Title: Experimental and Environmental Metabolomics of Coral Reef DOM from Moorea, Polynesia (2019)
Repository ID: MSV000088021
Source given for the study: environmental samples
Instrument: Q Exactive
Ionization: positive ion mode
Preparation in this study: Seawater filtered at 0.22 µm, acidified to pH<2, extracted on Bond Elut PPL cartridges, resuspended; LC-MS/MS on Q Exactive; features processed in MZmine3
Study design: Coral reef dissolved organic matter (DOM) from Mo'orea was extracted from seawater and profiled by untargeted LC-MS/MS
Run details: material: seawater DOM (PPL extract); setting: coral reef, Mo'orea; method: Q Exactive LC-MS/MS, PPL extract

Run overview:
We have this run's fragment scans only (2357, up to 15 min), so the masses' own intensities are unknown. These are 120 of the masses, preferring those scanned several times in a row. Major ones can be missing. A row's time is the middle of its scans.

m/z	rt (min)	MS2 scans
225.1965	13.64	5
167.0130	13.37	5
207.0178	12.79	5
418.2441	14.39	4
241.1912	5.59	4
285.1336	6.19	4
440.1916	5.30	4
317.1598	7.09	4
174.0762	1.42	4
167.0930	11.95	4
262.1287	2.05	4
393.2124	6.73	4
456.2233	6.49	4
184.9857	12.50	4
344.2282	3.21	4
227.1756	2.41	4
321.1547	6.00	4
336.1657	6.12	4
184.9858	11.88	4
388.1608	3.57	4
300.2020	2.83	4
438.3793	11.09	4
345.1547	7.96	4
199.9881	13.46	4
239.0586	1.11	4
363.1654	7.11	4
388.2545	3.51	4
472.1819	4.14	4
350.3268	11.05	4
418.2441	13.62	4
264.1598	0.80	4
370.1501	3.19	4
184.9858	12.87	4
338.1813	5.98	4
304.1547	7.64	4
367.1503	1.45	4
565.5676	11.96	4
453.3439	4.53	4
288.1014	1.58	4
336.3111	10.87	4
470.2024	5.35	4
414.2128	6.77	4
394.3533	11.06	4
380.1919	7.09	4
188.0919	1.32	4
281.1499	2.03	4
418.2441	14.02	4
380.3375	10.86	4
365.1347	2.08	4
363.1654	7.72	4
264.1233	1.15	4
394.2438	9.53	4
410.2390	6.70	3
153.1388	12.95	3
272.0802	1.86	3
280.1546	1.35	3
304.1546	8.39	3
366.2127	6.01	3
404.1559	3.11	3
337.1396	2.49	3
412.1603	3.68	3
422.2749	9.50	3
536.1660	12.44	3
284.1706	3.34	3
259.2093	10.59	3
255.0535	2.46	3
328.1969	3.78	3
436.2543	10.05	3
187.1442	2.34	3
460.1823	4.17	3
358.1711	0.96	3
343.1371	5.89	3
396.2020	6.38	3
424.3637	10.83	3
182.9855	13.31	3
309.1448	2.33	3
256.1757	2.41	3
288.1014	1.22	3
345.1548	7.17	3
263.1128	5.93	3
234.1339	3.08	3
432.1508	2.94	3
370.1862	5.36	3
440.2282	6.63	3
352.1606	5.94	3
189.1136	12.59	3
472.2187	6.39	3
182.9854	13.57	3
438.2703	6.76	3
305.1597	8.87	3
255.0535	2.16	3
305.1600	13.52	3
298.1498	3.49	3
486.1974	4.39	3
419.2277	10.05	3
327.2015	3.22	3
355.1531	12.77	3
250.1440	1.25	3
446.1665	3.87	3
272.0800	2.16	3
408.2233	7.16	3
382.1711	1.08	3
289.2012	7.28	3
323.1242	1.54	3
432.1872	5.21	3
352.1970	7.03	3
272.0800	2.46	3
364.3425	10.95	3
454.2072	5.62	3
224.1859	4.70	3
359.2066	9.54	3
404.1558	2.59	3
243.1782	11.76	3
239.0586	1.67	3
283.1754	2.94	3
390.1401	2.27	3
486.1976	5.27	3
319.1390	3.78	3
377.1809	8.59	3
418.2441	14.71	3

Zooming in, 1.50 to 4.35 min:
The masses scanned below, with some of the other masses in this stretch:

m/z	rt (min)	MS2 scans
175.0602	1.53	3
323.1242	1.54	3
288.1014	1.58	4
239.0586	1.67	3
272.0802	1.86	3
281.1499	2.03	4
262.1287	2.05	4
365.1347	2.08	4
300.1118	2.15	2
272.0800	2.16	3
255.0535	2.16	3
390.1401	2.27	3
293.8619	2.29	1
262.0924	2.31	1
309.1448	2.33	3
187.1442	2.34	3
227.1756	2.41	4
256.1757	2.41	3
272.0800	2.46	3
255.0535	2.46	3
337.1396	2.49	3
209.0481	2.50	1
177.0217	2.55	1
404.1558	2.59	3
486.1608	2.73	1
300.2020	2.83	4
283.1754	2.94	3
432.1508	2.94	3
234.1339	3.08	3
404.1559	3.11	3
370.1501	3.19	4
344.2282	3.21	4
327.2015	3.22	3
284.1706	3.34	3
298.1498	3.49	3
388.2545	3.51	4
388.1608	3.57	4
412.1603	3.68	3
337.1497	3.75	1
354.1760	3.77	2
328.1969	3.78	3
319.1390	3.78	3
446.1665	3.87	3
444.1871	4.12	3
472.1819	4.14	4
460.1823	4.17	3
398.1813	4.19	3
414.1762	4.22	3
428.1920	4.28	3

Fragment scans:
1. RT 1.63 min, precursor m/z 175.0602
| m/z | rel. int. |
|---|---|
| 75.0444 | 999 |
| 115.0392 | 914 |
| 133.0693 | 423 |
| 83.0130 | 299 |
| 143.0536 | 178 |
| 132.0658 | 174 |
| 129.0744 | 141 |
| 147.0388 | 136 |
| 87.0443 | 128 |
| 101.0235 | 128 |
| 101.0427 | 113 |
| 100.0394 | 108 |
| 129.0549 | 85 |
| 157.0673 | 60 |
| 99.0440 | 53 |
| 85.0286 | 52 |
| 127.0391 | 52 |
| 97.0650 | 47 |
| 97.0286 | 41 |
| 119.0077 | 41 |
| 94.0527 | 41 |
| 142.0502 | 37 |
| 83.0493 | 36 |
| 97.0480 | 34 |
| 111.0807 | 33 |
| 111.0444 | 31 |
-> Composition C7H11O5+; not identified further. (p = 1.00).
Peaks:
- 129.0549: C6H9O3+ (CH2O2 lost)
- 127.0391: C6H7O3+ (CH4O2 lost)
- 115.0392: C5H7O3+ (C2H4O2 lost)
- 101.0235: C4H5O3+ (C3H6O2 lost)
- 99.0440: C5H7O2+ (C2H4O3 lost)
- 97.0650: C6H9O+ (CH2O4 lost)
- 97.0286: C5H5O2+ (C2H6O3 lost)
- 87.0443: C4H7O2+ (C3H4O3 lost)
- 85.0286: C4H5O2+ (C3H6O3 lost)
- 83.0130: C4H3O2+ (C3H8O3 lost)
- 75.0444: C3H7O2+

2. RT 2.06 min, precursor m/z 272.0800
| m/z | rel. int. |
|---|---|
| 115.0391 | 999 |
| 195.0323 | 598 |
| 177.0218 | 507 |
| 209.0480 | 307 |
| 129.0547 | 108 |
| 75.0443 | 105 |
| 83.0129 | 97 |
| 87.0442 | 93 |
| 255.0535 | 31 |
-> Composition C8H18NO7S+; not identified further. (p = 0.94).
Peaks:
- 209.0480: C7H13O5S+ (CH5NO2 lost)
- 195.0323: C6H11O5S+ (C2H7NO2 lost)
- 177.0218: C6H9O4S+
- 129.0547: C6H9O3+
- 115.0391: C5H7O3+
- 87.0442: C4H7O2+
- 83.0129: C4H3O2+
- 75.0443: C3H7O2+

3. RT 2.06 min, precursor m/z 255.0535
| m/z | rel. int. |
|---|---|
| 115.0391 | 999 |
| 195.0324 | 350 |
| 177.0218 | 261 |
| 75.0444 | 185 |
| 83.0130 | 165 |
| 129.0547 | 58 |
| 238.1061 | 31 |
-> Composition C8H15O7S+; not identified further. This ion alone may not settle the call. (p = 0.92).
Peaks:
- 195.0324: C6H11O5S+ (C2H4O2 lost)
- 177.0218: C6H9O4S+ (C2H6O3 lost)
- 129.0547: C6H9O3+
- 115.0391: C5H7O3+
- 83.0130: C4H3O2+
- 75.0444: C3H7O2+

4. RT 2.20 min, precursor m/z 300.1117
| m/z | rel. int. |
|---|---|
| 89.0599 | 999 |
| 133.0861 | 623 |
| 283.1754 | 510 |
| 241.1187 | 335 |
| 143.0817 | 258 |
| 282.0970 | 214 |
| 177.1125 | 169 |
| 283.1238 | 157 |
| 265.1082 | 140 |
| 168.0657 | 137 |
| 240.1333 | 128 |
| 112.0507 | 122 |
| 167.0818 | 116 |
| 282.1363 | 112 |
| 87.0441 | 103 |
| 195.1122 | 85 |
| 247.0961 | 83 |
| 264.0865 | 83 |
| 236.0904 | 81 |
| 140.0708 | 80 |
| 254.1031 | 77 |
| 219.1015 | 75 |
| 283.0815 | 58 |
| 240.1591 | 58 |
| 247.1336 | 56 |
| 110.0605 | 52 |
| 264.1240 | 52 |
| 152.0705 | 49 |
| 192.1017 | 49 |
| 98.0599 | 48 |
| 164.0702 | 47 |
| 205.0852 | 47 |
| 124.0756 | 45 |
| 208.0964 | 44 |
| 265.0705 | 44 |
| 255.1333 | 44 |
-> Small ions: 168.0657 C8H10NO3+, 167.0818 C8H11N2O2+, 143.0817 C6H11N2O2+, 140.0708 C7H10NO2+, 133.0861 C6H13O3+, 112.0507 C4H6N3O+, 110.0605 C6H8NO+, 89.0599 C4H9O2+, 87.0441 C4H7O2+.

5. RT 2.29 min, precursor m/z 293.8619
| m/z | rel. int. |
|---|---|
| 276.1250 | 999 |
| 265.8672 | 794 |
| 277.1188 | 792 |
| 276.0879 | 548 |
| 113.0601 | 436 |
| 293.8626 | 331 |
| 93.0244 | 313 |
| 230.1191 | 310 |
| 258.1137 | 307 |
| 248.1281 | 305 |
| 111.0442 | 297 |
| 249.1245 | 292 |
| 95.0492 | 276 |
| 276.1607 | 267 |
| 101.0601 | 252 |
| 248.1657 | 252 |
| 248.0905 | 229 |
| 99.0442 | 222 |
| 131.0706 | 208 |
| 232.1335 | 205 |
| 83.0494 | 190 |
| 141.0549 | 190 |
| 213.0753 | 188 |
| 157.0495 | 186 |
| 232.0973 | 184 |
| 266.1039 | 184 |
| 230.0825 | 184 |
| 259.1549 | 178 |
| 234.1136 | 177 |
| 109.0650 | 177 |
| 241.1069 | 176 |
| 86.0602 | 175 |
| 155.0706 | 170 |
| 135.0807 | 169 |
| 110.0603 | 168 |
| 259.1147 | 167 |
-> Losses from the precursor: CO to 265.8672. Small ions: 86.0602 C4H8NO+, 83.0494 C5H7O+.

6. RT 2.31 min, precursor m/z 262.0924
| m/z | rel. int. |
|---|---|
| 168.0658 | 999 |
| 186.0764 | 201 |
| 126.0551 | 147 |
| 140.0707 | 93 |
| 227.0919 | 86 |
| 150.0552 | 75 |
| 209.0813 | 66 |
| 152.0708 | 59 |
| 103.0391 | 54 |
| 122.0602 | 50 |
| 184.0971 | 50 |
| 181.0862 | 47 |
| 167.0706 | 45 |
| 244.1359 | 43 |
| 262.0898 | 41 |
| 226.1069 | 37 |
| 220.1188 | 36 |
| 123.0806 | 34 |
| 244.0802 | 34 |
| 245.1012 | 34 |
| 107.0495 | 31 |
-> Best ion formula, uncertain: C10H16NO7+. (p = 0.82).
Peaks:
- 262.0898: C10H16NO7+ (precursor)
- 186.0764: C8H12NO4+ (C2H4O3 lost)
- 184.0971: C9H14NO3+ (CH2O4 lost)
- 168.0658: C8H10NO3+ (C2H6O4 lost)
- 167.0706: C9H11O3+ (CH5NO4 lost)
- 152.0708: C8H10NO2+
- 150.0552: C8H8NO2+
- 140.0707: C7H10NO2+
- 126.0551: C6H8NO2+
- 122.0602: C7H8NO+
- 103.0391: C4H7O3+

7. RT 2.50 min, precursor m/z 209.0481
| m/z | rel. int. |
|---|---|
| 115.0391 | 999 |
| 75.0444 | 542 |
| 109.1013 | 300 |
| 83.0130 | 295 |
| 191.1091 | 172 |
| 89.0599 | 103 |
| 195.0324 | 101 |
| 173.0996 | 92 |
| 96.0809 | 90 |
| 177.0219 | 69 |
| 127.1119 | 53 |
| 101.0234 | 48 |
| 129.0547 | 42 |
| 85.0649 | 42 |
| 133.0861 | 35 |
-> Small ions: 115.0391 C5H7O3+, 89.0599 C4H9O2+, 75.0444 C3H7O2+.

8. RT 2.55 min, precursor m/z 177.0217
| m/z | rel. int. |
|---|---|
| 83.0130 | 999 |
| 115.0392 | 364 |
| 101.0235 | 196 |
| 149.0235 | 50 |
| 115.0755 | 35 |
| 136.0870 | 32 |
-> Formula candidates: C6H9O4S+, score 0.84. If right, neutral C6H8O4S, [M+H]+. Under C6H9O4S+: peaks explained: 115.0392 C5H7O3+, 101.0235 C4H5O3+, 83.0130 C4H3O2+.

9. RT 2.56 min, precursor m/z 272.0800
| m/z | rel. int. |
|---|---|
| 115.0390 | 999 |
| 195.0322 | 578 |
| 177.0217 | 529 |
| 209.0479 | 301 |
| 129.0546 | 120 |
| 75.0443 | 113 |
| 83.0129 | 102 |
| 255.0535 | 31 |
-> Composition C8H18NO7S+; not identified further. (p = 0.94).
Peaks:
- 209.0479: C7H13O5S+ (CH5NO2 lost)
- 195.0322: C6H11O5S+ (C2H7NO2 lost)
- 177.0217: C6H9O4S+
- 129.0546: C6H9O3+
- 115.0390: C5H7O3+
- 83.0129: C4H3O2+
- 75.0443: C3H7O2+

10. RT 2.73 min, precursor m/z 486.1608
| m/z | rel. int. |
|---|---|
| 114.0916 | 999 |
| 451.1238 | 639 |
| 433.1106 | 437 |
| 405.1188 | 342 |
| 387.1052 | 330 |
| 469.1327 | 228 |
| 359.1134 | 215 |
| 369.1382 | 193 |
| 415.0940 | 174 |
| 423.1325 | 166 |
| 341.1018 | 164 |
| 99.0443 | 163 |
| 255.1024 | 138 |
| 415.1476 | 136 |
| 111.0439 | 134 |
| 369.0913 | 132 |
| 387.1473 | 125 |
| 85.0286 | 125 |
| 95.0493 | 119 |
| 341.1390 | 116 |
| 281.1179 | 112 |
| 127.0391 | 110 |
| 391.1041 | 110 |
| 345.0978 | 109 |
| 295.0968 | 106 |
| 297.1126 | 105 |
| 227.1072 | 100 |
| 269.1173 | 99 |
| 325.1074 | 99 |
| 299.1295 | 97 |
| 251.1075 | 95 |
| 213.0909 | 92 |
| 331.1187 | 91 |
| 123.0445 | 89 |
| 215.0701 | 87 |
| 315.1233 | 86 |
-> Composition C21H28NO12+; not identified further. (p = 0.99).
Peaks:
- 451.1238: C21H23O11+ (H2O + NH3 lost)
- 415.1476: C18H25NO10+•
- 405.1188: C20H21O9+
- 369.0913: C12H19NO12+•
- 359.1134: C19H19O7+
- 345.0978: C18H17O7+
- 341.1390: C20H21O5+
- 341.1018: C19H17O6+
- 331.1187: C18H19O6+
- 325.1074: C19H17O5+
- 315.1233: C18H19O5+
- 297.1126: C18H17O4+
- 295.0968: C18H15O4+
- 281.1179: C18H17O3+
- 269.1173: C17H17O3+
- 255.1024: C16H15O3+
- 251.1075: C17H15O2+
- 227.1072: C15H15O2+
- 215.0701: C13H11O3+
- 213.0909: C14H13O2+
- 127.0391: C6H7O3+
- 123.0445: C7H7O2+
- 111.0439: C6H7O2+
- 99.0443: C5H7O2+
- 95.0493: C6H7O+
- 85.0286: C4H5O2+

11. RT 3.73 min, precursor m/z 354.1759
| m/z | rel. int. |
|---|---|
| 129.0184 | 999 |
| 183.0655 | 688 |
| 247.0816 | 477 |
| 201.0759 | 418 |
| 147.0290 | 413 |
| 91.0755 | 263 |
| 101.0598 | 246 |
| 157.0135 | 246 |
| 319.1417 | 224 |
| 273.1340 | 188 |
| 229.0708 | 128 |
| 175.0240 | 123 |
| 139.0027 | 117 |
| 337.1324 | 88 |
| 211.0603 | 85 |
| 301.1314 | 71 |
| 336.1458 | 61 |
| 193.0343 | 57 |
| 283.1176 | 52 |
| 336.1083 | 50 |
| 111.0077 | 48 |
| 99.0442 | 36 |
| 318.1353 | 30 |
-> Composition C14H28NO9+; not identified further. This ion alone may not settle the call. (p = 0.92).
Peaks:
- 283.1176: C14H19O6+
- 273.1340: C13H21O6+
- 193.0343: C6H9O7+
- 183.0655: C9H11O4+
- 175.0240: C6H7O6+
- 157.0135: C6H5O5+
- 147.0290: C5H7O5+
- 129.0184: C5H5O4+
- 111.0077: C5H3O3+
- 101.0598: C5H9O2+
- 91.0755: C4H11O2+

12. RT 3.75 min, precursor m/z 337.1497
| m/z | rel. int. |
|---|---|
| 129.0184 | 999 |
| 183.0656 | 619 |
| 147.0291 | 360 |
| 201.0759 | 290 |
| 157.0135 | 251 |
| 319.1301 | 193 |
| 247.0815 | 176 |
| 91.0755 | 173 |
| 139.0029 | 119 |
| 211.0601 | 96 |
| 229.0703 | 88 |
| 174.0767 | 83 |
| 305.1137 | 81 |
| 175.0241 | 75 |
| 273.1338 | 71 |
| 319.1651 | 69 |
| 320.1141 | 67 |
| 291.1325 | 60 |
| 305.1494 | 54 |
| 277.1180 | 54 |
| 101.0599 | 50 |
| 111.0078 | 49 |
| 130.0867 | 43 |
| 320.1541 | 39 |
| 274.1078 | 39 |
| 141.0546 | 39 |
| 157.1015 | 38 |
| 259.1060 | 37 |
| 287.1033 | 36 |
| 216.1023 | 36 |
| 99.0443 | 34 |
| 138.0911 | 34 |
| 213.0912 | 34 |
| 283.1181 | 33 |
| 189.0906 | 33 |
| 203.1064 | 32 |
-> Likely formula C14H24O9 ([M+H]+, ion C14H25O9+). (p = 1.00).
Peaks:
- 273.1338: C13H21O6+ (CH2O2 + H2O lost)
- 247.0815: C10H15O7+ (C4H10O2 lost)
- 201.0759: C9H13O5+
- 183.0656: C9H11O4+
- 175.0241: C6H7O6+
- 157.0135: C6H5O5+
- 147.0291: C5H7O5+
- 129.0184: C5H5O4+
- 111.0078: C5H3O3+
- 101.0599: C5H9O2+
- 91.0755: C4H11O2+

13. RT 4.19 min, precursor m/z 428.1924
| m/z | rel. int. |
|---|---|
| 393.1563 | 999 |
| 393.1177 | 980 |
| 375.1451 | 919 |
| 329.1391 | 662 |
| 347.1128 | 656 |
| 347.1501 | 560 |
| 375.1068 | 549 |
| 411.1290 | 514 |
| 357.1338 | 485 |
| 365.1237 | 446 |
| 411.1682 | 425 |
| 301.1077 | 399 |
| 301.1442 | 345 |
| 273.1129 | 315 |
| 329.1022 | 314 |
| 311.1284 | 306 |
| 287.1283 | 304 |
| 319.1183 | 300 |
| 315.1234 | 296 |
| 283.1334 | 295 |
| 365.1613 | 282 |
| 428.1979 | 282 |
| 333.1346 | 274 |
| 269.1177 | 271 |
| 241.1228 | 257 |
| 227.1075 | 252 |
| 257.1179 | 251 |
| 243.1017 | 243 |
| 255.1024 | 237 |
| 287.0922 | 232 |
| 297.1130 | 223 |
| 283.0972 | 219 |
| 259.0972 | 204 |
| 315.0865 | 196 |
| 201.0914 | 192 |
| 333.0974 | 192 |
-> Likely formula C20H26O9 ([M+NH4]+, ion C20H30NO9+). (p = 0.96).
Peaks:
- 375.1451: C20H23O7+ (2 H2O + NH3 lost)
- 365.1237: C18H21O8+
- 357.1338: C20H21O6+
- 347.1501: C19H23O6+
- 347.1128: C18H19O7+
- 333.1346: C18H21O6+
- 333.0974: C17H17O7+
- 329.1391: C19H21O5+
- 329.1022: C18H17O6+
- 319.1183: C17H19O6+
- 315.1234: C18H19O5+
- 315.0865: C17H15O6+
- 311.1284: C19H19O4+
- 301.1442: C18H21O4+
- 301.1077: C17H17O5+
- 297.1130: C18H17O4+
- 287.1283: C17H19O4+
- 283.1334: C18H19O3+
- 283.0972: C17H15O4+
- 269.1177: C17H17O3+
- 227.1075: C15H15O2+
- 201.0914: C13H13O2+

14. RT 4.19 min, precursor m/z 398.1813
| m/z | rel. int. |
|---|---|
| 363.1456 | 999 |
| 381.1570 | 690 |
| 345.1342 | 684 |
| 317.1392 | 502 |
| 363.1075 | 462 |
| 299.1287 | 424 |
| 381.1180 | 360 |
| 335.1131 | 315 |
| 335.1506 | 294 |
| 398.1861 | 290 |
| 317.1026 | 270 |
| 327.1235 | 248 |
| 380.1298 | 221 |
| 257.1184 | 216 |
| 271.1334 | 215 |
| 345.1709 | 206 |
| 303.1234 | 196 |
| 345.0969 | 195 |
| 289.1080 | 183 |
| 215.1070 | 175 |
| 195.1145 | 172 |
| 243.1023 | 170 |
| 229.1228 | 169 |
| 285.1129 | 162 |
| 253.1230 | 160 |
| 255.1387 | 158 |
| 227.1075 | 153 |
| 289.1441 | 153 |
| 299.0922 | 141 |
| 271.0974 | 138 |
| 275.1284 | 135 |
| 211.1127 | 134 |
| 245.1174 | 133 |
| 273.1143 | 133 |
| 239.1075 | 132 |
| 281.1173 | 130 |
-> Likely formula C19H24O8 ([M+NH4]+, ion C19H28NO8+). (p = 0.99).
Peaks:
- 398.1861: C19H28NO8+ (precursor)
- 345.1342: C19H21O6+ (2 H2O + NH3 lost)
- 335.1131: C17H19O7+
- 327.1235: C19H19O5+
- 317.1392: C18H21O5+
- 317.1026: C17H17O6+
- 303.1234: C17H19O5+
- 299.1287: C18H19O4+
- 299.0922: C17H15O5+
- 289.1441: C17H21O4+
- 289.1080: C16H17O5+
- 285.1129: C17H17O4+
- 281.1173: C18H17O3+
- 275.1284: C16H19O4+
- 271.1334: C17H19O3+
- 271.0974: C16H15O4+
- 257.1184: C16H17O3+
- 255.1387: C17H19O2+
- 253.1230: C17H17O2+
- 245.1174: C15H17O3+
- 239.1075: C16H15O2+
- 229.1228: C15H17O2+
- 215.1070: C14H15O2+
- 211.1127: C15H15O+

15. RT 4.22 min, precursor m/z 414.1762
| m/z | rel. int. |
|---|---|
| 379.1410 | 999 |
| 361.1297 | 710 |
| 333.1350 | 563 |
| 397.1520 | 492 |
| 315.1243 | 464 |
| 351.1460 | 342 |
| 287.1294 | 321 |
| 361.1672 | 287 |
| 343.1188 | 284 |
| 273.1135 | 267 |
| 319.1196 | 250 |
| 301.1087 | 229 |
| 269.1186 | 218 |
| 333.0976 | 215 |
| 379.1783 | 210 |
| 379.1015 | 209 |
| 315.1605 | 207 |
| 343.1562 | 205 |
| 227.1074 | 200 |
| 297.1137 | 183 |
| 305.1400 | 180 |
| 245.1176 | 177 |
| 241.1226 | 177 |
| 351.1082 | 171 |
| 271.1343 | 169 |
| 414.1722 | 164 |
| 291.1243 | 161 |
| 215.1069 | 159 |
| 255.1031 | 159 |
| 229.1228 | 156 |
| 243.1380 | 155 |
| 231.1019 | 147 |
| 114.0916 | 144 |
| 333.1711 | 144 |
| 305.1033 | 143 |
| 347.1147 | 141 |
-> Likely formula C19H24O9 ([M+NH4]+, ion C19H28NO9+).

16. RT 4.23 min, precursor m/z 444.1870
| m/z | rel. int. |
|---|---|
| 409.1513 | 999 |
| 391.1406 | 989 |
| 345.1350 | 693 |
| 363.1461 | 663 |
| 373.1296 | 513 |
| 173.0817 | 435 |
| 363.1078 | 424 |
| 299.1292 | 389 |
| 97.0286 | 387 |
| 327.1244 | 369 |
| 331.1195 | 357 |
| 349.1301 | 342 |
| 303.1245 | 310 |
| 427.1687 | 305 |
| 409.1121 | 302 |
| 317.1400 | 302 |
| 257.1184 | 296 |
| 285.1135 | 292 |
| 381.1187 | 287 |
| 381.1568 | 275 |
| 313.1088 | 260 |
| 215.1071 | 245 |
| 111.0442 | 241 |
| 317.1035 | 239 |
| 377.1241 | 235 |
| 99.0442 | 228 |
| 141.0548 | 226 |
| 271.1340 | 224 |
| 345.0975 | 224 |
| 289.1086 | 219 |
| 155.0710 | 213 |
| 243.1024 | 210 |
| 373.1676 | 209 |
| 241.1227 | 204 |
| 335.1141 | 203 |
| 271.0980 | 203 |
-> Likely formula C20H26O10 ([M+NH4]+, ion C20H30NO10+).

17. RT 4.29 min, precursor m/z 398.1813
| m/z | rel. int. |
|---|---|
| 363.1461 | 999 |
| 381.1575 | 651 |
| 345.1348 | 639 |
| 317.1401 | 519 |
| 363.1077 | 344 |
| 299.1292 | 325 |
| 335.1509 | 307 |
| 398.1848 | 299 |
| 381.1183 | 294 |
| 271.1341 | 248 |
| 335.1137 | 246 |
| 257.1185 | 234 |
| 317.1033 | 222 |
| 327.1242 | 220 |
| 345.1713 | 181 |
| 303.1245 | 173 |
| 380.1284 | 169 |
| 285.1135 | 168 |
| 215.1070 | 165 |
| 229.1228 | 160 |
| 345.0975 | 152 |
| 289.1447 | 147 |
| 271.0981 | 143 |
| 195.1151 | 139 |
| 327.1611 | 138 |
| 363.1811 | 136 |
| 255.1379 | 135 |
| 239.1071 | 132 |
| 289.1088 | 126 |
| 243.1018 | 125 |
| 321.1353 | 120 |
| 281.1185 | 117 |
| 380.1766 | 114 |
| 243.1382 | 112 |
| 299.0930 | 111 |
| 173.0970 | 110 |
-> Likely formula C19H24O8 ([M+NH4]+, ion C19H28NO8+).

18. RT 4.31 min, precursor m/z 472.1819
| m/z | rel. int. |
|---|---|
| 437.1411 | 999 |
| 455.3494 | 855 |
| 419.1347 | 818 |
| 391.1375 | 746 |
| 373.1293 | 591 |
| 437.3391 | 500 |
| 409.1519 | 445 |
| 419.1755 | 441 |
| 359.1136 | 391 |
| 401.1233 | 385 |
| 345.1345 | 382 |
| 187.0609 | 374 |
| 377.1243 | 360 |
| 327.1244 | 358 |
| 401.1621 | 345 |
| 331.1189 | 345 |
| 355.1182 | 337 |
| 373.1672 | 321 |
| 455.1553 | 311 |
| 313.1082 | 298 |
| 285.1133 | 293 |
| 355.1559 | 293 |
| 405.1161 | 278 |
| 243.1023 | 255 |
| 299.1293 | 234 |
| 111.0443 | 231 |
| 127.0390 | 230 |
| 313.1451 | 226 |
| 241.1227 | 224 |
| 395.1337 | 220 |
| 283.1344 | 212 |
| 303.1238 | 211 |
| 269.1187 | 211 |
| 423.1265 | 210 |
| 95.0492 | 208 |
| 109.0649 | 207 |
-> Likely formula C21H26O11 ([M+NH4]+, ion C21H30NO11+). (p = 0.90).
Peaks:
- 455.1553: C21H27O11+ (NH3 lost)
- 419.1347: C21H23O9+ (2 H2O + NH3 lost)
- 401.1233: C21H21O8+
- 395.1337: C19H23O9+ (C2H7NO2 lost)
- 377.1243: C19H21O8+
- 373.1293: C20H21O7+
- 359.1136: C19H19O7+
- 355.1182: C20H19O6+
- 345.1345: C19H21O6+
- 331.1189: C18H19O6+
- 313.1082: C18H17O5+
- 303.1238: C17H19O5+
- 243.1023: C15H15O3+
- 241.1227: C16H17O2+
- 187.0609: C8H11O5+
- 127.0390: C6H7O3+
- 111.0443: C6H7O2+
- 109.0649: C7H9O+
- 95.0492: C6H7O+

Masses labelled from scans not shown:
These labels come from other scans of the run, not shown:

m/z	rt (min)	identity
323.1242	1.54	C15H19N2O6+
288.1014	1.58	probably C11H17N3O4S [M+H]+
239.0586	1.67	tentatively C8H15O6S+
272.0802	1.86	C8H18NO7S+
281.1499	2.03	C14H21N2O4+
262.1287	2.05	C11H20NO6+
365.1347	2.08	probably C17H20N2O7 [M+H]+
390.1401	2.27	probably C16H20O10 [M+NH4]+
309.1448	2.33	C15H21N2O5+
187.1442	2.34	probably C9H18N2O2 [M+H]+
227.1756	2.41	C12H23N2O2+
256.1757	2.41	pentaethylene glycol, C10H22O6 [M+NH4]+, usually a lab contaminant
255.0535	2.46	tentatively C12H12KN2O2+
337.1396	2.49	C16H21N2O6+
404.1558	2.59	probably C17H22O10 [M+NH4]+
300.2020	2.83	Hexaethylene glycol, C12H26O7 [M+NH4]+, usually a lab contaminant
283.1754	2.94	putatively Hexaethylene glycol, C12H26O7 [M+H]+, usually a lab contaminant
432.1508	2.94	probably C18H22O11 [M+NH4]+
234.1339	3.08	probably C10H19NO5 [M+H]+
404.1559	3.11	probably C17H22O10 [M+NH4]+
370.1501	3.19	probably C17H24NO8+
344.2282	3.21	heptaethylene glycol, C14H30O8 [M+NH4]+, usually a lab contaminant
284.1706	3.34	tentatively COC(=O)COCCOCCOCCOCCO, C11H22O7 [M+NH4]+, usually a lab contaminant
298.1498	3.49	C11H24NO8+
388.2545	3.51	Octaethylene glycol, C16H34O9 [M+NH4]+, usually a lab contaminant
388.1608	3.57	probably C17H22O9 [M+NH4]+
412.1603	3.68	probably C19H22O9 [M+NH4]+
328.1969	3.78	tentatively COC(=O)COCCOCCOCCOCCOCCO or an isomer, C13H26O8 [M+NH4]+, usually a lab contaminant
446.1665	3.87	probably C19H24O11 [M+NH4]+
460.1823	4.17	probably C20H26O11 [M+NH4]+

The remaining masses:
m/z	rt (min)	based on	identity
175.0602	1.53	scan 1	C7H11O5+
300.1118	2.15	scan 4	unknown
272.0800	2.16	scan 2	C8H18NO7S+
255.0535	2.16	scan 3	probably C8H15O7S+
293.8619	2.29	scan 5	unknown
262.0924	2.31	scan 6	tentatively C10H16NO7+
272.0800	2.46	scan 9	C8H18NO7S+
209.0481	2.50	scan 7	unknown
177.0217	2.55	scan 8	unknown
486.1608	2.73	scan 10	C21H28NO12+
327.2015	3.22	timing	probably [M+H]+ of the molecule that gives 344.2282 (heptaethylene glycol), usually a lab contaminant
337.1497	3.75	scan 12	probably C14H24O9 [M+H]+
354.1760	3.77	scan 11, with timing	probably [M+NH4]+ of the molecule that gives 337.1497 (C14H24O9)
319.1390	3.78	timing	probably [M+H-H2O]+ of the molecule that gives 337.1497 (C14H24O9)
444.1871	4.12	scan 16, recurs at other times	probably C20H26O10 [M+NH4]+ (perhaps background, or a peak's tail)
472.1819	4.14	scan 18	probably C21H26O11 [M+NH4]+
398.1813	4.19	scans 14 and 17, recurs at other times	probably C19H24O8 [M+NH4]+ (perhaps background, or a peak's tail)
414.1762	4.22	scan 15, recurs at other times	probably C19H24O9 [M+NH4]+ (perhaps background, or a peak's tail)
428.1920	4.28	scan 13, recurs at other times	probably C20H26O9 [M+NH4]+ (perhaps background, or a peak's tail)

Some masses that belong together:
- At 3.21 min, 2 masses probably come from one molecule, heptaethylene glycol (C14H30O8), usually a lab contaminant: 344.2282 [M+NH4]+ and 327.2015 [M+H]+.
- At 3.75 min, 3 masses probably come from one molecule, C14H24O9: 337.1497 [M+H]+, 354.1760 [M+NH4]+ and 319.1390 [M+H-H2O]+.